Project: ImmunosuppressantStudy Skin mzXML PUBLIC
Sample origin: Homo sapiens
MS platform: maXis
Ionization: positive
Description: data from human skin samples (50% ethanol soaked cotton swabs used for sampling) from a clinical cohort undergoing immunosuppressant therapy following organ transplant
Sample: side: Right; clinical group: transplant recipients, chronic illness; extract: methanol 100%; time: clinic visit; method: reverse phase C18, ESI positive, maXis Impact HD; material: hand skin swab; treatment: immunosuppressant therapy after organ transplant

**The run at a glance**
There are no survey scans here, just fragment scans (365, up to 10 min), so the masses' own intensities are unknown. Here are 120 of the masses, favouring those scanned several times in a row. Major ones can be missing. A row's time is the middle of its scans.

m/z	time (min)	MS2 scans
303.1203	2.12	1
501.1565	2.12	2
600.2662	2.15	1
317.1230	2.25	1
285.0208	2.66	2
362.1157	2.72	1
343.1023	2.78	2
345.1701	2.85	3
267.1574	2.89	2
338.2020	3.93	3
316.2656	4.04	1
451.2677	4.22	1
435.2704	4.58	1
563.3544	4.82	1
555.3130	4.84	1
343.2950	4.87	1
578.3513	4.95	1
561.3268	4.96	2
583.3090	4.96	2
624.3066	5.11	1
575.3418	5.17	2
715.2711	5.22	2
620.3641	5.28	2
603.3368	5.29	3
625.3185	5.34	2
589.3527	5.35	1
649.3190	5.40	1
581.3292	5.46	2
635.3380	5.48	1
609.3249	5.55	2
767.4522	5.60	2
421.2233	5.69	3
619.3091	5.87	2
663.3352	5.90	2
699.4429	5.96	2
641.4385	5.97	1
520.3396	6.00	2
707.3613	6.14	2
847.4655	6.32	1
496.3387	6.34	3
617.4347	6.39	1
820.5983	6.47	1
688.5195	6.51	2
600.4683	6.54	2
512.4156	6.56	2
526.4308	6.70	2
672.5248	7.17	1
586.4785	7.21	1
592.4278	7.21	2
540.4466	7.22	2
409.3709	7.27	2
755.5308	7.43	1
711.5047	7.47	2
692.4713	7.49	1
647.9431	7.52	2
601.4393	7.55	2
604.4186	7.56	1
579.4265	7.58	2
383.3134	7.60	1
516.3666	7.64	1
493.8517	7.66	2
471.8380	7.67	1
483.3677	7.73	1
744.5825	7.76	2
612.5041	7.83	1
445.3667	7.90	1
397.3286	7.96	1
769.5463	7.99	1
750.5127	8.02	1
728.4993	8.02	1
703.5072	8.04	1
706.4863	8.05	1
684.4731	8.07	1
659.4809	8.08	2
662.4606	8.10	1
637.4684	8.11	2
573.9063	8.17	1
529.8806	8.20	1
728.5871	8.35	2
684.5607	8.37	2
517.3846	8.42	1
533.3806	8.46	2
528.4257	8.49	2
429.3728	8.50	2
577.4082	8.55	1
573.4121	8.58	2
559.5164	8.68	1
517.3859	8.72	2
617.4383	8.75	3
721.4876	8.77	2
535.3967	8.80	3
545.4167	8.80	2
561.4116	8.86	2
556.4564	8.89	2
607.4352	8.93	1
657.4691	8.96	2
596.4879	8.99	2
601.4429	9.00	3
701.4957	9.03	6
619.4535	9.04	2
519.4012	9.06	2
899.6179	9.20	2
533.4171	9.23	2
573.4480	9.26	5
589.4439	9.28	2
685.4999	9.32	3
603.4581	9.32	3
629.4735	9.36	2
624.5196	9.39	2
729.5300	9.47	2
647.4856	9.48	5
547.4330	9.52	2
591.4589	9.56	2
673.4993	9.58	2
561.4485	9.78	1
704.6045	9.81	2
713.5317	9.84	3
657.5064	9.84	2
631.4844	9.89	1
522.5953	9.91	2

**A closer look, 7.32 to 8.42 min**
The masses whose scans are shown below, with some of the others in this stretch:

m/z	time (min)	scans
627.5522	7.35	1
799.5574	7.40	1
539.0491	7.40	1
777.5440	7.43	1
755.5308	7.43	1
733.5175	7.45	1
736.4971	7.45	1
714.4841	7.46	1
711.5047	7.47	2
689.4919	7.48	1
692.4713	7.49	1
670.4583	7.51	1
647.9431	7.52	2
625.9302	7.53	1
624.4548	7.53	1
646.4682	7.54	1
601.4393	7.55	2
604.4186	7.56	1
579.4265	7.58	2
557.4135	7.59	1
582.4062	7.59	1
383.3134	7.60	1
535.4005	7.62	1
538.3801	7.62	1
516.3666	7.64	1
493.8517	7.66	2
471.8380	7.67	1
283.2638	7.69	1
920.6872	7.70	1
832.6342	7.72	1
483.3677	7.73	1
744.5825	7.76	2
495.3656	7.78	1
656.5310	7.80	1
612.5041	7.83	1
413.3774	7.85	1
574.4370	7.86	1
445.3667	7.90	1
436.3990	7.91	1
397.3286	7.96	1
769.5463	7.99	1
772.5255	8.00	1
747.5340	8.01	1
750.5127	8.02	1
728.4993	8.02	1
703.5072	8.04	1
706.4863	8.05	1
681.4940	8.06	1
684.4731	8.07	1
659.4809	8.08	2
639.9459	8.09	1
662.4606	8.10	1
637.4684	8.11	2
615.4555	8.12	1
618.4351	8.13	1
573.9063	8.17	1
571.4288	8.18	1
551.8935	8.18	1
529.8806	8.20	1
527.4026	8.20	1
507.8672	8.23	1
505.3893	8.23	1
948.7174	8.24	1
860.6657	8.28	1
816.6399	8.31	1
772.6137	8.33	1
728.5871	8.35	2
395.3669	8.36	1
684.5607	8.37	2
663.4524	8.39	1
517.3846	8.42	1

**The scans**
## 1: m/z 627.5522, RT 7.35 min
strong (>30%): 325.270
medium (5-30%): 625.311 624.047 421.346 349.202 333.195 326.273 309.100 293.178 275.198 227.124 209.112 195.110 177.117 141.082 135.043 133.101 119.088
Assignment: Small ions: 133.101 C10H13+.

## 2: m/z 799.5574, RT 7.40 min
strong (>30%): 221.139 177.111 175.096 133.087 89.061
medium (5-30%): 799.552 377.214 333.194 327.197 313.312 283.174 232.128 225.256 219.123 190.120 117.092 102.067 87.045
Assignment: Small ions: 133.087 C6H13O3+, 117.092 C6H13O2+, 89.061 C4H9O2+, 87.045 C4H7O2+. Often a marker: 133.087 (polyethylene glycol unit), 89.061 (polyethylene glycol unit); isomers are possible.

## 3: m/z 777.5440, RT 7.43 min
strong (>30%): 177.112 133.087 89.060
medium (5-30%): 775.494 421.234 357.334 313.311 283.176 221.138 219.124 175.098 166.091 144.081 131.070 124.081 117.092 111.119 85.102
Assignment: Ion formula probably C45H78O8P+. This ion alone may not settle the call.
Peak formulas, by exact mass: m/z 85.102 C6H13+; m/z 117.092 C6H13O2+; m/z 131.070 C6H11O3+; m/z 219.124 C10H19O5+; m/z 313.311 C20H41O2+; m/z 357.334 C22H45O3+; m/z 421.234 C20H38O7P+

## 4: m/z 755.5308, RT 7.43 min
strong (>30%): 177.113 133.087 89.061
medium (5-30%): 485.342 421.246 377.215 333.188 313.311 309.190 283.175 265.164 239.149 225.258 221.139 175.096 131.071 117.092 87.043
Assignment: Small ions: 133.087 C6H13O3+, 131.071 C6H11O3+, 117.092 C6H13O2+, 89.061 C4H9O2+, 87.043 C4H7O2+. Often a marker: 133.087 (polyethylene glycol unit), 89.061 (polyethylene glycol unit); isomers are possible.

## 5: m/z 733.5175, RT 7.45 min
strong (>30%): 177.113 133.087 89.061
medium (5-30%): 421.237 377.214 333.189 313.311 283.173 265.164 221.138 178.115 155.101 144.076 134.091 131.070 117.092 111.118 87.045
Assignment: Small ions: 144.076 C5H10N3O2+, 133.087 C6H13O3+, 117.092 C6H13O2+. Often a marker: 133.087 (polyethylene glycol unit); isomers are possible.

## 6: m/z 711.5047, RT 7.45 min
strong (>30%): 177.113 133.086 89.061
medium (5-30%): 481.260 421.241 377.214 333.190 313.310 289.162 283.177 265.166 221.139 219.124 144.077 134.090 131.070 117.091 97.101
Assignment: Small ions: 133.086 C6H13O3+, 117.091 C6H13O2+, 97.101 C7H13+, 89.061 C4H9O2+. Often a marker: 133.086 (polyethylene glycol unit), 89.061 (polyethylene glycol unit); isomers are possible.

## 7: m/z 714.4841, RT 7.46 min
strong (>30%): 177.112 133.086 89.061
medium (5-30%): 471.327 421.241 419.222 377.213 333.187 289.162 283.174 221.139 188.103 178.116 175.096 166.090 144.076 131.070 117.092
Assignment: Small ions: 144.076 C5H10N3O2+, 117.092 C6H13O2+, 89.061 C4H9O2+. Often a marker: 89.061 (polyethylene glycol unit); isomers are possible.

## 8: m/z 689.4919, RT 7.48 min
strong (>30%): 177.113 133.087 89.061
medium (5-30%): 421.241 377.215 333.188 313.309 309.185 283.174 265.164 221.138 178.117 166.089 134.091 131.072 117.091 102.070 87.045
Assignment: Ion formula probably C39H70NaO8+. This spectrum alone may not be enough to confirm it.
Peak formulas, by exact mass: m/z 87.045 C4H7O2+; m/z 117.091 C6H13O2+; m/z 265.164 C12H25O6+; m/z 283.174 C12H27O7+; m/z 309.185 C21H25O2+; m/z 313.309 C20H41O2+; m/z 333.188 C14H30NaO7+

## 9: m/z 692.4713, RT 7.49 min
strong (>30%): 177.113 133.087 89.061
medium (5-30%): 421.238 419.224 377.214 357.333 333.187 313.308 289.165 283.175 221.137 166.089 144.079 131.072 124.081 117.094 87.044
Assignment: Small ions: 133.087 C6H13O3+, 87.044 C4H7O2+. Often a marker: 133.087 (polyethylene glycol unit); isomers are possible.

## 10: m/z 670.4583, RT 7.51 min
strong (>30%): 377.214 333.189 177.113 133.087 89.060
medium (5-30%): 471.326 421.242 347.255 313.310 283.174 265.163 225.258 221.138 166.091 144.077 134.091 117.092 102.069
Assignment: Small ions: 133.087 C6H13O3+, 89.060 C4H9O2+. Often a marker: 133.087 (polyethylene glycol unit), 89.060 (polyethylene glycol unit); isomers are possible.

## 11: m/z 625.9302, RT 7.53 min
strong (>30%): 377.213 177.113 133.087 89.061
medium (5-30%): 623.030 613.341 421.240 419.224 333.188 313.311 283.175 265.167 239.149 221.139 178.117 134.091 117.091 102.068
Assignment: Small ions: 133.087 C6H13O3+, 117.091 C6H13O2+. Often a marker: 133.087 (polyethylene glycol unit); isomers are possible.

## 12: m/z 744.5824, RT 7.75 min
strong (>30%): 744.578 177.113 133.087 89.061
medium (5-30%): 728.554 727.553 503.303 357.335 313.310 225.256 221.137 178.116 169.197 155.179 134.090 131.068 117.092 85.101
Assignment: C38H82NO12+; most likely C38H78O12 as [M+NH4]+. No structure assigned.
Candidates for C38H78O12 [M+NH4]+, with the chance of each: CCCCCCCCCCCCCCCCOCCOCCOCCOCCOCCOCCOCCOCCOCCOCCOCCO (0.43); none of these (0.57)
Peak formulas, by exact mass: m/z 85.101 C6H13+; m/z 133.087 C6H13O3+; m/z 155.179 C11H23+; m/z 177.113 C8H17O4+; m/z 313.310 C20H41O2+; m/z 357.335 C22H45O3+; m/z 503.303 C22H47O12+; m/z 727.553 C38H79O12+; m/z 744.578 precursor

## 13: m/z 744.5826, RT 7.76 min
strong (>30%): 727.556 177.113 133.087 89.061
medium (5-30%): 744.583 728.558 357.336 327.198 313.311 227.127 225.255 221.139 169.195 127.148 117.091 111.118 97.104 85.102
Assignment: C38H82NO12+; most likely C38H78O12 as [M+NH4]+. No structure assigned.
Candidates for C38H78O12 [M+NH4]+, with the chance of each: CCCCCCCCCCCCCCCCOCCOCCOCCOCCOCCOCCOCCOCCOCCOCCOCCO (0.43); none of these (0.57)
Peak formulas, by exact mass: m/z 85.102 C6H13+; m/z 111.118 C8H15+; m/z 117.091 C6H13O2+; m/z 127.148 C9H19+; m/z 133.087 C6H13O3+; m/z 169.195 C12H25+; m/z 177.113 C8H17O4+; m/z 221.139 C10H21O5+; m/z 227.127 C12H19O4+; m/z 313.311 C20H41O2+; m/z 357.336 C22H45O3+; m/z 727.556 C38H79O12+; m/z 744.583 precursor

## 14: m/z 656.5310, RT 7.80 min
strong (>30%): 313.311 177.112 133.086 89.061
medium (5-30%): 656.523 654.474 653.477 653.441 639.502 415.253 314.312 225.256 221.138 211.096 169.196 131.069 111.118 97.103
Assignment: C34H74NO10+; most likely C34H70O10 as [M+NH4]+. No structure assigned.
Candidates for C34H70O10 [M+NH4]+, with the chance of each: CCCCCCCCCCCCCCCCOCCOCCOCCOCCOCCOCCOCCOCCOCCO (0.43); none of these (0.57)
Peak formulas, by exact mass: m/z 111.118 C8H15+; m/z 211.096 C11H15O4+; m/z 313.311 C20H41O2+; m/z 415.253 C18H39O10+; m/z 639.502 C34H71O10+; m/z 656.523 precursor

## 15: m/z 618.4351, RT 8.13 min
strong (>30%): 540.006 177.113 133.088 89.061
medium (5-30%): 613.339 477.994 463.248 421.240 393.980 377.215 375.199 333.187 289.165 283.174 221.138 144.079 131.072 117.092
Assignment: Small ions: 117.092 C6H13O2+.

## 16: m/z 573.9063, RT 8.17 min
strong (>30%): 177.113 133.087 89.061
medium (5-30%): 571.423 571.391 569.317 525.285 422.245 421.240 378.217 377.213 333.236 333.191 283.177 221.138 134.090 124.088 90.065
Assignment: Small ions: 133.087 C6H13O3+. Often a marker: 133.087 (polyethylene glycol unit); isomers are possible.

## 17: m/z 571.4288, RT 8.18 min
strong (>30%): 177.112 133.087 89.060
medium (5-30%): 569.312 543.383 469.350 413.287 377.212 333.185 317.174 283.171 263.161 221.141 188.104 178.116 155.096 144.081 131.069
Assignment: Small ions: 144.081 C10H10N+, 133.087 C6H13O3+, 89.060 C4H9O2+. Often a marker: 133.087 (polyethylene glycol unit), 89.060 (polyethylene glycol unit); isomers are possible.

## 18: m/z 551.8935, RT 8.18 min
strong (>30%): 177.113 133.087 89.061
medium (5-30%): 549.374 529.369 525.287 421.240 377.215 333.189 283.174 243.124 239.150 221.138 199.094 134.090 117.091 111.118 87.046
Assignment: Small ions: 133.087 C6H13O3+, 111.118 C8H15+. Often a marker: 133.087 (polyethylene glycol unit); isomers are possible.

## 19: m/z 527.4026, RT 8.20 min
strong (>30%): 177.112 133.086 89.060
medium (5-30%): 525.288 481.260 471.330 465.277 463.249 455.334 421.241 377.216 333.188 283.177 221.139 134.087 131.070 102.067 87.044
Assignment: Small ions: 89.060 C4H9O2+, 87.044 C4H7O2+. Often a marker: 89.060 (polyethylene glycol unit); isomers are possible.

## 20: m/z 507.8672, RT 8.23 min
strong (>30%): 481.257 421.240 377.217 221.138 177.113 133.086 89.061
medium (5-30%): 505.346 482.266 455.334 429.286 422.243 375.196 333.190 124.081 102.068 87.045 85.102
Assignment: Small ions: 87.045 C4H7O2+, 85.102 C6H13+.

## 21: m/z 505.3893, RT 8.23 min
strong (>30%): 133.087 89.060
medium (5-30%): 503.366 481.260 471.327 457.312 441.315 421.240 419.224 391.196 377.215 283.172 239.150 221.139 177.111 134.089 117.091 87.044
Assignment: Small ions: 133.087 C6H13O3+, 89.060 C4H9O2+, 87.044 C4H7O2+. Often a marker: 133.087 (polyethylene glycol unit), 89.060 (polyethylene glycol unit); isomers are possible.

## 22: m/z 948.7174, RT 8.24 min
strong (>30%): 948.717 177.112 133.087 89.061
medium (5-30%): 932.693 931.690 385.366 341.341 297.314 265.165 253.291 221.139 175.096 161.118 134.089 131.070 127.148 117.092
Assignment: Ion formula probably C48H102NO16+.
Candidates for C48H98O16 [M+NH4]+, with the chance of each: CCCCCCCCCCCCCCCCCCOCCOCCOCCOCCOCCOCCOCCOCCOCCOCCOCCOCCOCCOCCOCCO (0.26); none of these (0.74)
Peak formulas, by exact mass: m/z 127.148 C9H19+; m/z 131.070 C6H11O3+; m/z 161.118 C8H17O3+; m/z 175.096 C8H15O4+; m/z 177.112 C8H17O4+; m/z 221.139 C10H21O5+; m/z 265.165 C12H25O6+; m/z 297.314 C20H41O+; m/z 341.341 C22H45O2+; m/z 385.366 C24H49O3+; m/z 931.690 C48H99O16+; m/z 932.693 C47H98NO16+; m/z 948.717 precursor

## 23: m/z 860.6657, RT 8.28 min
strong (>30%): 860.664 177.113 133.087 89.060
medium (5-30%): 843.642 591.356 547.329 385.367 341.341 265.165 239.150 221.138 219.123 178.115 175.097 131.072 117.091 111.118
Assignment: C44H94NO14+; most likely C44H90O14 as [M+NH4]+. No structure assigned.
Candidates for C44H90O14 [M+NH4]+, with the chance of each: CCCCCCCCCCCCCCCCCCOCCOCCOCCOCCOCCOCCOCCOCCOCCOCCOCCOCCOCCO (0.33); none of these (0.67)
Peak formulas, by exact mass: m/z 89.060 C4H9O2+; m/z 111.118 C8H15+; m/z 117.091 C6H13O2+; m/z 133.087 C6H13O3+; m/z 175.097 C8H15O4+; m/z 177.113 C8H17O4+; m/z 219.123 C10H19O5+; m/z 221.138 C10H21O5+; m/z 239.150 C10H23O6+; m/z 265.165 C12H25O6+; m/z 341.341 C22H45O2+; m/z 385.367 C24H49O3+; m/z 547.329 C24H51O13+; m/z 591.356 C26H55O14+; m/z 843.642 C44H91O14+; m/z 860.664 precursor

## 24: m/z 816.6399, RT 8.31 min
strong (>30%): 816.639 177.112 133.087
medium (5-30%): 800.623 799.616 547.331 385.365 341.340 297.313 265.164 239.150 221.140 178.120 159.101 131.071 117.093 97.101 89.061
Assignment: [M+NH4]+ of C42H86O13; a weak lead is CCCCCCCCCCCCCCCCCCOCCOCCOCCOCCOCCOCCOCCOCCOCCOCCOCCOCCO or something close to it.
Candidates for C42H86O13 [M+NH4]+, with the chance of each: CCCCCCCCCCCCCCCCCCOCCOCCOCCOCCOCCOCCOCCOCCOCCOCCOCCOCCO (0.40); CC(CCC(COCCOCCOCCOCCOCCOCCOCCOCCOCCOCCOCCOCCO)C(C)CC(C)(C)C)CC(C)(C)C (0.03); none of these (0.57)
Peak formulas, by exact mass: m/z 97.101 C7H13+; m/z 133.087 C6H13O3+; m/z 159.101 C8H15O3+; m/z 177.112 C8H17O4+; m/z 221.140 C10H21O5+; m/z 239.150 C10H23O6+; m/z 265.164 C12H25O6+; m/z 341.340 C22H45O2+; m/z 385.365 C24H49O3+; m/z 547.331 C24H51O13+; m/z 799.616 C42H87O13+; m/z 816.639 precursor

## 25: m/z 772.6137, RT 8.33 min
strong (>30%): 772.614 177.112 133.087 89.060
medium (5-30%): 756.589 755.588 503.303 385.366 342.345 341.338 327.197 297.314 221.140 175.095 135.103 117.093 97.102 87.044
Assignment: C40H86NO12+; most likely C40H82O12 as [M+NH4]+. No structure assigned. Likely class: Organooxygen compounds.
Candidates for C40H82O12 [M+NH4]+, with the chance of each: CCCCCCCCCCCCCCCCCCOCCOCCOCCOCCOCCOCCOCCOCCOCCOCCOCCO (0.45); none of these (0.55)
Peak formulas, by exact mass: m/z 87.044 C4H7O2+; m/z 89.060 C4H9O2+; m/z 97.102 C7H13+; m/z 177.112 C8H17O4+; m/z 221.140 C13H19NO2+•; m/z 297.314 C20H41O+; m/z 327.197 C21H27O3+; m/z 385.366 C24H49O3+; m/z 503.303 C22H47O12+; m/z 755.588 C40H83O12+; m/z 772.614 precursor

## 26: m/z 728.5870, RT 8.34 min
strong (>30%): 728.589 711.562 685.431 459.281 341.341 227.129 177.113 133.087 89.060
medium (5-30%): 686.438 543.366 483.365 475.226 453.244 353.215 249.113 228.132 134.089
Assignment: Composition C38H82NO11+; not identified further. Likely class: Organooxygen compounds.
Peak formulas, by exact mass: m/z 227.129 C12H19O4+; m/z 249.113 C14H17O4+; m/z 341.341 C22H45O2+; m/z 353.215 C16H33O8+; m/z 459.281 C20H43O11+; m/z 711.562 C38H79O11+; m/z 728.589 precursor

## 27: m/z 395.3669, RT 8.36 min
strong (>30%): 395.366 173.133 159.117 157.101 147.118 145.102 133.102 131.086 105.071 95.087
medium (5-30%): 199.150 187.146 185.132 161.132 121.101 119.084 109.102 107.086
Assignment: Ion formula probably C29H47+. Likely class: Steroids and steroid derivatives.
Candidates, with the chance of each: Ikshusterol, CCC(CCC(C)C1CCC2C3C(O)C=C4CC(O)CCC4(C)C3CCC12C)C(C)C as [M+H-2H2O]+ (0.19); Stigmast-4-ene-3,6-diol, CCC(CCC(C)C1CCC2C3CC(O)C4=CC(O)CCC4(C)C3CCC12C)C(C)C as [M+H-2H2O]+ (0.04); CCC(CCC(C)C1CCC2C3C=CC4=CC=CCC4(C)C3CCC12C)C(C)C as [M+H]+ (0.04); none of these (0.73)
Peak formulas, by exact mass: m/z 105.071 C8H9+; m/z 107.086 C8H11+; m/z 109.102 C8H13+; m/z 121.101 C9H13+; m/z 131.086 C10H11+; m/z 133.102 C10H13+; m/z 145.102 C11H13+; m/z 157.101 C12H13+; m/z 159.117 C12H15+; m/z 161.132 C12H17+; m/z 173.133 C13H17+; m/z 185.132 C14H17+; m/z 395.366 precursor

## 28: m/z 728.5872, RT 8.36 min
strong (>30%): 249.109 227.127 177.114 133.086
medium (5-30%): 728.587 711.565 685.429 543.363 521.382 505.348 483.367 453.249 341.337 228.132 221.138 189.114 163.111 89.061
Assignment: Composition C38H82NO11+; not identified further. Likely class: Organooxygen compounds.
Peak formulas, by exact mass: m/z 163.111 C11H15O+; m/z 189.114 C12H15NO+•; m/z 227.127 C12H19O4+; m/z 711.565 C38H79O11+; m/z 728.587 precursor

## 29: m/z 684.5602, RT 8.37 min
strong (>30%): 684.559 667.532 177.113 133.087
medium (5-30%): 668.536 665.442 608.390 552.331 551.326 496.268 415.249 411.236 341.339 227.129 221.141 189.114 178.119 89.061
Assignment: [M+NH4]+ of C36H74O10; a weak lead is CCCCCCCCCCCCCCCCCCOCCOCCOCCOCCOCCOCCOCCOCCOCCO or something close to it. Likely class: Organooxygen compounds.
Candidates for C36H74O10 [M+NH4]+, with the chance of each: CCCCCCCCCCCCCCCCCCOCCOCCOCCOCCOCCOCCOCCOCCOCCO (0.39); none of these (0.61)
Peak formulas, by exact mass: m/z 189.114 C12H15NO+•; m/z 227.129 C12H19O4+; m/z 667.532 C36H75O10+; m/z 684.559 precursor

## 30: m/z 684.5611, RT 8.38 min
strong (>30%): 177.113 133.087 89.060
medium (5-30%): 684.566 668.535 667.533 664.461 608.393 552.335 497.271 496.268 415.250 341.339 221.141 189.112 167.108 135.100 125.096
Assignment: C36H78NO10+; most likely C36H74O10 as [M+NH4]+. No structure assigned. Likely class: Organooxygen compounds.
Candidates for C36H74O10 [M+NH4]+, with the chance of each: CCCCCCCCCCCCCCCCCCOCCOCCOCCOCCOCCOCCOCCOCCOCCO (0.43); none of these (0.57)
Peak formulas, by exact mass: m/z 125.096 C8H13O+; m/z 189.112 C9H17O4+; m/z 667.533 C36H75O10+; m/z 668.535 C35H74NO10+; m/z 684.566 precursor

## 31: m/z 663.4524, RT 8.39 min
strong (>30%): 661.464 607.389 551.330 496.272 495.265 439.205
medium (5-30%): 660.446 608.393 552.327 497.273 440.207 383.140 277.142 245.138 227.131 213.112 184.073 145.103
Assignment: C42H64O4P+; most likely C42H63O4P as [M+H]+. No structure assigned. Likely class: Organic phosphoric acids and derivatives.
Peak formulas, by exact mass: m/z 383.140 C22H24O4P+; m/z 439.205 C26H32O4P+; m/z 495.265 C30H40O4P+; m/z 496.272 C30H41O4P+•; m/z 551.330 C34H48O4P+; m/z 607.389 C38H56O4P+

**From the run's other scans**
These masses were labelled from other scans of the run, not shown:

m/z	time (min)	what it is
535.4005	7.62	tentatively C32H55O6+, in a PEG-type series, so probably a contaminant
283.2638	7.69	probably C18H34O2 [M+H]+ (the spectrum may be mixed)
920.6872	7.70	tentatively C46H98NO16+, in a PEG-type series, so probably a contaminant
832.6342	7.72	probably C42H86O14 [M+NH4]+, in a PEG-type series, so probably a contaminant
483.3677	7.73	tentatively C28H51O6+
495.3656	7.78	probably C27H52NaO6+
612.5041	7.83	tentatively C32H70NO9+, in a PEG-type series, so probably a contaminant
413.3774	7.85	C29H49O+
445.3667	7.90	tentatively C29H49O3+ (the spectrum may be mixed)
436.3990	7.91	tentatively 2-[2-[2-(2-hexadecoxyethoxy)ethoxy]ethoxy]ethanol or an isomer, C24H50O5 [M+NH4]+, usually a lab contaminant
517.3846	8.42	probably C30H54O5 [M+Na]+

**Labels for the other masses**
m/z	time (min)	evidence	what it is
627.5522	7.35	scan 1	unlabelled
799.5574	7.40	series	probably an ethoxylated polymer, one of a series 44.026 Da apart in neutral mass
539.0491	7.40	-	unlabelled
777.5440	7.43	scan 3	tentatively C45H78O8P+, in a PEG-type series, so probably a contaminant
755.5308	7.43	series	probably an ethoxylated polymer, one of a series 44.026 Da apart in neutral mass
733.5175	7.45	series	probably an ethoxylated polymer, one of a series 44.026 Da apart in neutral mass
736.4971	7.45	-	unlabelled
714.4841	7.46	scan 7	unlabelled
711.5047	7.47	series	probably an ethoxylated polymer, one of a series 44.026 Da apart in neutral mass
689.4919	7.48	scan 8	tentatively C39H70NaO8+, in a PEG-type series, so probably a contaminant
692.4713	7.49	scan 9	unlabelled
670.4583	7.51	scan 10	unlabelled
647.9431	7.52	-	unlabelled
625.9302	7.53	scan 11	unlabelled
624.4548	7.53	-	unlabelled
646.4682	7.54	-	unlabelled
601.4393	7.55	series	probably an ethoxylated polymer, one of a series 44.026 Da apart in neutral mass
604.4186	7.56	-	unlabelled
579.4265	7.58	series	probably an ethoxylated polymer, one of a series 44.026 Da apart in neutral mass
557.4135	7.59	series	probably an ethoxylated polymer, one of a series 44.026 Da apart in neutral mass
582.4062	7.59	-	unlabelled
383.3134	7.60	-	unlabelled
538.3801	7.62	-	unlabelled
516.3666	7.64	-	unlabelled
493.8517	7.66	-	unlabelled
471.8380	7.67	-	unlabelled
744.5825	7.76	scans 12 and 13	probably C38H78O12 [M+NH4]+, in a PEG-type series, so probably a contaminant
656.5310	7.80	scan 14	probably C34H70O10 [M+NH4]+, in a PEG-type series, so probably a contaminant
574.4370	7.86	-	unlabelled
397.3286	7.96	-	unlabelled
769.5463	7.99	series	probably an ethoxylated polymer, one of a series 44.026 Da apart in neutral mass
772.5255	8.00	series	probably an ethoxylated polymer, one of a series 44.026 Da apart in neutral mass
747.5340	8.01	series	probably an ethoxylated polymer, one of a series 44.026 Da apart in neutral mass
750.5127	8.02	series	probably an ethoxylated polymer, one of a series 44.026 Da apart in neutral mass
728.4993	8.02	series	probably an ethoxylated polymer, one of a series 44.026 Da apart in neutral mass
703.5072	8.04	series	probably an ethoxylated polymer, one of a series 44.026 Da apart in neutral mass
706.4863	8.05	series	probably an ethoxylated polymer, one of a series 44.026 Da apart in neutral mass
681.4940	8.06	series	probably an ethoxylated polymer, one of a series 44.026 Da apart in neutral mass
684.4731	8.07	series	probably an ethoxylated polymer, one of a series 44.026 Da apart in neutral mass
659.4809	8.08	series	probably an ethoxylated polymer, one of a series 44.026 Da apart in neutral mass
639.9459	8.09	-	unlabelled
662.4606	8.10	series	probably an ethoxylated polymer, one of a series 44.026 Da apart in neutral mass
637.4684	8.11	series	probably an ethoxylated polymer, one of a series 44.026 Da apart in neutral mass
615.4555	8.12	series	probably an ethoxylated polymer, one of a series 44.026 Da apart in neutral mass
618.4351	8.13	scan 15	unlabelled
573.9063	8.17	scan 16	unlabelled
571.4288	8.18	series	probably an ethoxylated polymer, one of a series 44.026 Da apart in neutral mass
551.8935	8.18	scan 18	unlabelled
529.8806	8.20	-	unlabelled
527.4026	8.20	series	probably an ethoxylated polymer, one of a series 44.026 Da apart in neutral mass
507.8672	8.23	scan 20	unlabelled
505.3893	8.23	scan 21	unlabelled
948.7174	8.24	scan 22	tentatively C48H102NO16+
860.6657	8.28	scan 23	probably C44H90O14 [M+NH4]+
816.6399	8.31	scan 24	tentatively CCCCCCCCCCCCCCCCCCOCCOCCOCCOCCOCCOCCOCCOCCOCCOCCOCCOCCO or an isomer, C42H86O13 [M+NH4]+, usually a lab contaminant
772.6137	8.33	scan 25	probably C40H82O12 [M+NH4]+
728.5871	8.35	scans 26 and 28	C38H82NO11+
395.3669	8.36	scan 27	tentatively C29H47+
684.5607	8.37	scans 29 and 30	tentatively CCCCCCCCCCCCCCCCCCOCCOCCOCCOCCOCCOCCOCCOCCOCCO or an isomer, C36H74O10 [M+NH4]+, usually a lab contaminant
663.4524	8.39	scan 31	probably C42H63O4P [M+H]+